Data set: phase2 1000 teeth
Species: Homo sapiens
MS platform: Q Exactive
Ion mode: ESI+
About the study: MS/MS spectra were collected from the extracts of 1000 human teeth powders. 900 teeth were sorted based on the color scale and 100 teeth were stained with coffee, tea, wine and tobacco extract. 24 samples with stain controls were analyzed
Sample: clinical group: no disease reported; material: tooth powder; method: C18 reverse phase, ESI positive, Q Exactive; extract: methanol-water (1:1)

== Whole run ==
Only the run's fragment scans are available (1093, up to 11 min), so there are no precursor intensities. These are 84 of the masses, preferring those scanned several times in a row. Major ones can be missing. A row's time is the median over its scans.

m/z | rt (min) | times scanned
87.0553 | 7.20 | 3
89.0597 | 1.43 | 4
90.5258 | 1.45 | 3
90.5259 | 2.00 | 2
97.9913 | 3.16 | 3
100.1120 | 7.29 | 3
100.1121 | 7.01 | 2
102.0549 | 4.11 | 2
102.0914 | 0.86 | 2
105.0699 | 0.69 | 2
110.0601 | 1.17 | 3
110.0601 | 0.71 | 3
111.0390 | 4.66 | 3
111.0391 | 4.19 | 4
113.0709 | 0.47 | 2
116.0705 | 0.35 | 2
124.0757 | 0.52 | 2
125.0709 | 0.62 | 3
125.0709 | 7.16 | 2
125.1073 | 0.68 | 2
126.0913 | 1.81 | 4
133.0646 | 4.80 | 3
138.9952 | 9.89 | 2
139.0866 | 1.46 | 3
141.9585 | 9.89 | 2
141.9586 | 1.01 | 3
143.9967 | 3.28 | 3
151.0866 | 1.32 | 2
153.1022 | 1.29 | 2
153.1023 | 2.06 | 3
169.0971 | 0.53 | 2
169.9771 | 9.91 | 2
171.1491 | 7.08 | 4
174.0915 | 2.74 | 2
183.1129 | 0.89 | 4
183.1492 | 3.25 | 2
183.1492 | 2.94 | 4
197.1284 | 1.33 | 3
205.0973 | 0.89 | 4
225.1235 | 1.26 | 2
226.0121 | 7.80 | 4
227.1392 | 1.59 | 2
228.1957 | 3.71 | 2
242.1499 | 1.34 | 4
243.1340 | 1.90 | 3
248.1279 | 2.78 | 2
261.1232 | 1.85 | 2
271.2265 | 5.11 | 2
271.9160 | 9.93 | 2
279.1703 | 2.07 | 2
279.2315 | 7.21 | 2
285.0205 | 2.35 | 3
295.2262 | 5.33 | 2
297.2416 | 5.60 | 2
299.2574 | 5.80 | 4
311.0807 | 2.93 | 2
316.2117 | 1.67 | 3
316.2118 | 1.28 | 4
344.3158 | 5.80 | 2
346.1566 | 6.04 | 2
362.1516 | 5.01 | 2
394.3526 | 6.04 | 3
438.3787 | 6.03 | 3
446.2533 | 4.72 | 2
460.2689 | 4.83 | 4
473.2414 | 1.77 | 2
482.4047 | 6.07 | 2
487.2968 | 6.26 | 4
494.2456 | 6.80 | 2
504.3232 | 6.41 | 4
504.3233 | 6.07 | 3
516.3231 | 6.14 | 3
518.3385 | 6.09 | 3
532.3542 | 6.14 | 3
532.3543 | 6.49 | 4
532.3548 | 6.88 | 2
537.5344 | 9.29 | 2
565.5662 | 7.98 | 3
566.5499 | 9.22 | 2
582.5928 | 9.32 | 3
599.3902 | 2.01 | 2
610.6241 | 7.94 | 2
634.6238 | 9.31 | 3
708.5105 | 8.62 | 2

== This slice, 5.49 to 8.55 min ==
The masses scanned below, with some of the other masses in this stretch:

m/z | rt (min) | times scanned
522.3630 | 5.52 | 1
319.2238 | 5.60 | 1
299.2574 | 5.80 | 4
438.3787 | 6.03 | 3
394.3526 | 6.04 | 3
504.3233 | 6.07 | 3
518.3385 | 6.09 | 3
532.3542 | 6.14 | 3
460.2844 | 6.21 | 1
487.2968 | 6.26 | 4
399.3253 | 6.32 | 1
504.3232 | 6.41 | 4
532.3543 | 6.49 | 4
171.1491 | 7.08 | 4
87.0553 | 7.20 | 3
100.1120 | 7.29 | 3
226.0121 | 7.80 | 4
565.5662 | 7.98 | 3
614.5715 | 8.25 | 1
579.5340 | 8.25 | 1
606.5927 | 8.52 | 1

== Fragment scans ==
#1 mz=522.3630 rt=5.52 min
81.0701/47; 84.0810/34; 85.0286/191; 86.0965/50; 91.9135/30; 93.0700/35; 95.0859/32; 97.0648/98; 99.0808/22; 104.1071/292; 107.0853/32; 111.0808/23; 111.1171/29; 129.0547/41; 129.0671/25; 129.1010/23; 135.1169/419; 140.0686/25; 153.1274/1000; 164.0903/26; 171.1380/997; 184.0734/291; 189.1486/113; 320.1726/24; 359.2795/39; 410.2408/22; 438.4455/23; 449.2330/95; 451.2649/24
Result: Ion formula C26H52NO9+; adduct and structure open. (p = 1.00).
Peak formulas, by exact mass:
81.0701 C6H9+
85.0286 C4H5O2+
97.0648 C6H9O+
129.0547 C6H9O3+
135.1169 C10H15+
153.1274 C10H17O+
171.1380 C10H19O2+
189.1486 C10H21O3+

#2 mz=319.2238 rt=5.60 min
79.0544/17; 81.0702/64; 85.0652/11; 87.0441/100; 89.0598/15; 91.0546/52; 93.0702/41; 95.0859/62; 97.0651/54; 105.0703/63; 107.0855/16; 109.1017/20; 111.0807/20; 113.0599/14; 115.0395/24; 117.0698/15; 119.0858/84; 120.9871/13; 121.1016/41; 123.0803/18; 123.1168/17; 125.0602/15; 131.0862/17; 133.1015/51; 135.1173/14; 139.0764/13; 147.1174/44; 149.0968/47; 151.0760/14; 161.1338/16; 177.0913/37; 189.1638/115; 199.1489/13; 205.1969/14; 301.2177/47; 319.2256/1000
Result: Ion formula C18H32NaO3+; adduct and structure open. This ion alone may not settle the call. (p = 0.95).
Peak formulas, by exact mass:
79.0544 C6H7+
81.0702 C6H9+
85.0652 C5H9O+
87.0441 C4H7O2+
91.0546 C7H7+
93.0702 C7H9+
95.0859 C7H11+
97.0651 C6H9O+
105.0703 C8H9+
107.0855 C8H11+
109.1017 C8H13+
111.0807 C7H11O+
113.0599 C6H9O2+
115.0395 C5H7O3+
117.0698 C9H9+
119.0858 C9H11+
121.1016 C9H13+ (loss of C9H19NaO3)
123.0803 C8H11O+ (loss of C10H21NaO2)
123.1168 C9H15+ (loss of C9H17NaO3)
125.0602 C7H9O2+ (loss of C11H23NaO)
131.0862 C10H11+
133.1015 C10H13+
135.1173 C10H15+ (loss of C8H17NaO3)
139.0764 C8H11O2+ (loss of C10H21NaO)
147.1174 C11H15+
149.0968 C10H13O+
151.0760 C9H11O2+
189.1638 C14H21+
199.1489 C15H19+
319.2256 C18H32NaO3+ (precursor)

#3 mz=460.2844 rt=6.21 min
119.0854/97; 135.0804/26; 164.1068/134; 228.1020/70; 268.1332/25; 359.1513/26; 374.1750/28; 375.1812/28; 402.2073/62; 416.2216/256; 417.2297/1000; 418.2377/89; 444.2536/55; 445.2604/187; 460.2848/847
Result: Best formula C30H37NO3 as [M+H]+; not identified further.
Peak formulas, by exact mass:
119.0854 C9H11+
164.1068 C10H14NO+
228.1020 C14H14NO2+
402.2073 C26H28NO3+ (loss of C4H10)
416.2216 C27H30NO3+ (loss of C3H8)
417.2297 C27H31NO3+•
418.2377 C27H32NO3+ (loss of C3H6)
444.2536 C29H34NO3+ (loss of CH4)
445.2604 C29H35NO3+•
460.2848 C30H38NO3+ (precursor)

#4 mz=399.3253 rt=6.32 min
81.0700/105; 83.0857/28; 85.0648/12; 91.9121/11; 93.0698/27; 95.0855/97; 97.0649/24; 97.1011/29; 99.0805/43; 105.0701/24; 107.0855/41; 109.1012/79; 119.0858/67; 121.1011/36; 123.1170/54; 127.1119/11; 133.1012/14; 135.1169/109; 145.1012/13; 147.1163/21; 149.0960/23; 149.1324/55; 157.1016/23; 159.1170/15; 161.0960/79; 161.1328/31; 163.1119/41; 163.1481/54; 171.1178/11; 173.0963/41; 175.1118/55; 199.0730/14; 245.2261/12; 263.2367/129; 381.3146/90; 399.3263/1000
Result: Ion formula C27H43O2+; adduct and structure open. (p = 0.99).
Peak formulas, by exact mass:
81.0700 C6H9+
83.0857 C6H11+
85.0648 C5H9O+
93.0698 C7H9+
95.0855 C7H11+
97.0649 C6H9O+
97.1011 C7H13+
99.0805 C6H11O+
105.0701 C8H9+
107.0855 C8H11+
109.1012 C8H13+
119.0858 C9H11+
121.1011 C9H13+
123.1170 C9H15+
127.1119 C8H15O+
133.1012 C10H13+
135.1169 C10H15+
145.1012 C11H13+
147.1163 C11H15+
149.0960 C10H13O+
149.1324 C11H17+
157.1016 C12H13+
159.1170 C12H15+
161.0960 C11H13O+
161.1328 C12H17+
163.1119 C11H15O+
163.1481 C12H19+
171.1178 C13H15+
173.0963 C12H13O+
175.1118 C12H15O+
245.2261 C18H29+ (loss of C9H14O2)
263.2367 C18H31O+ (loss of C9H12O)
381.3146 C27H41O+ (loss of H2O)
399.3263 C27H43O2+ (precursor)
Candidates for C27H42O2 [M+H]+, with the chance of each:
CC(CO)CCCC(C)C1CCC2C3=CCC4=CC(=O)CCC4(C)C3CCC21C 0.08
CC(CCCC(C)(C)O)C1CCC2C3CC=C4CC(=O)C=CC4(C)C3CCC12C 0.04
not listed 0.88

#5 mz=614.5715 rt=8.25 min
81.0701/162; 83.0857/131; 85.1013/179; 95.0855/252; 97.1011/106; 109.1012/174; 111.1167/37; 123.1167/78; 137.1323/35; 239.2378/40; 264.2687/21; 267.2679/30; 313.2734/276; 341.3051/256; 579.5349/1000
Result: DG 16:0_18:0, C37H72O5, [M+NH4]+; diacylglycerol by its class-specific fragments. The spectrum gives chain length, not branching or attachment site.
Peak formulas, by exact mass:
81.0701 C6H9+
83.0857 C6H11+
85.1013 C6H13+
95.0855 C7H11+
97.1011 C7H13+
109.1012 C8H13+
123.1167 C9H15+
313.2734 C19H37O3+
341.3051 C21H41O3+
579.5349 C37H71O4+ (loss of H2O + NH3)

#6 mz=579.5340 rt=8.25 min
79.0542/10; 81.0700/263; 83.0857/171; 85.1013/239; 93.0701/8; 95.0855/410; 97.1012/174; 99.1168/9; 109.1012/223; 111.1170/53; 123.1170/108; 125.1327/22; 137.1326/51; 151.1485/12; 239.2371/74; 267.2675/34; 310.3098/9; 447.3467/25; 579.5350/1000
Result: Appears at about the same time as scan 5, and together they fit one molecule, C37H72O5, as [M+NH4]+ there and [M+H-H2O]+ here. So this ion is probably C37H71O4+.
Peak formulas, by exact mass:
81.0700 C6H9+
83.0857 C6H11+
85.1013 C6H13+
95.0855 C7H11+
97.1012 C7H13+
109.1012 C8H13+
111.1170 C8H15+
123.1170 C9H15+
125.1327 C9H17+
137.1326 C10H17+
239.2371 C16H31O+
267.2675 C18H35O+
579.5350 C37H71O4+ (precursor)

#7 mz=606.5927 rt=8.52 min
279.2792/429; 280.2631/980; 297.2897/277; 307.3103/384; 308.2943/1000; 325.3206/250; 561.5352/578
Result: Ion formula C38H76N3O2+; adduct and structure open. (p = 0.92).
Peak formulas, by exact mass:
279.2792 C18H35N2+
280.2631 C18H34NO+
297.2897 C18H37N2O+
307.3103 C20H39N2+
308.2943 C20H38NO+
325.3206 C20H41N2O+
561.5352 C36H69N2O2+ (loss of C2H7N)

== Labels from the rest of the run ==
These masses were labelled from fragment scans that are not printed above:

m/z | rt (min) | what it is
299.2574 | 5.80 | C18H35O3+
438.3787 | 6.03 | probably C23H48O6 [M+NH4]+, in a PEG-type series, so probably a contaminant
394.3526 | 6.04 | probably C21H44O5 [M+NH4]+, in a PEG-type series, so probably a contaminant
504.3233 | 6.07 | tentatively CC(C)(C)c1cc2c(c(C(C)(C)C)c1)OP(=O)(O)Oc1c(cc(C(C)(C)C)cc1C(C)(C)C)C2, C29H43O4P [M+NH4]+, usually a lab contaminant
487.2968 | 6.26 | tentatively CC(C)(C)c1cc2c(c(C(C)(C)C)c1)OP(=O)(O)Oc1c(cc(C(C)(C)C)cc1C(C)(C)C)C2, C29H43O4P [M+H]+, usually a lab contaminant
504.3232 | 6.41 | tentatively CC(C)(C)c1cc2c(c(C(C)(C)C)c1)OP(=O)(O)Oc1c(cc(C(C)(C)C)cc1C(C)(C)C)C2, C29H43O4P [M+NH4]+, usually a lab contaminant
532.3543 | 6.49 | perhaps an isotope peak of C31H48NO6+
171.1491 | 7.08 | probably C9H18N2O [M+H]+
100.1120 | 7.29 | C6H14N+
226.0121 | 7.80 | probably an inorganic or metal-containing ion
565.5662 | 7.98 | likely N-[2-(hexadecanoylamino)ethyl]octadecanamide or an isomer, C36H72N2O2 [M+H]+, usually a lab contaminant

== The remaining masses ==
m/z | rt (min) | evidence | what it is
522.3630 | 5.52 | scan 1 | C26H52NO9+
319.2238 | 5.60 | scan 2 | probably C18H32NaO3+
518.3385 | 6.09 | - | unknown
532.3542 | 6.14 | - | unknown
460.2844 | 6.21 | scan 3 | probably C30H37NO3 [M+H]+
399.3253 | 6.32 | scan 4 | C27H43O2+
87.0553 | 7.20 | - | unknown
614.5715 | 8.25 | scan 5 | DG 16:0_18:0, C37H72O5 [M+NH4]+
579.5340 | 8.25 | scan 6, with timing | probably [M+H-H2O]+ of the molecule that gives 614.5715 (DG 16:0_18:0)
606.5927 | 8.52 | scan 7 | C38H76N3O2+

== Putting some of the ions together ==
- At 8.25 min, 2 masses probably come from one molecule, DG 16:0_18:0 (C37H72O5): 614.5715 [M+NH4]+ and 579.5340 [M+H-H2O]+.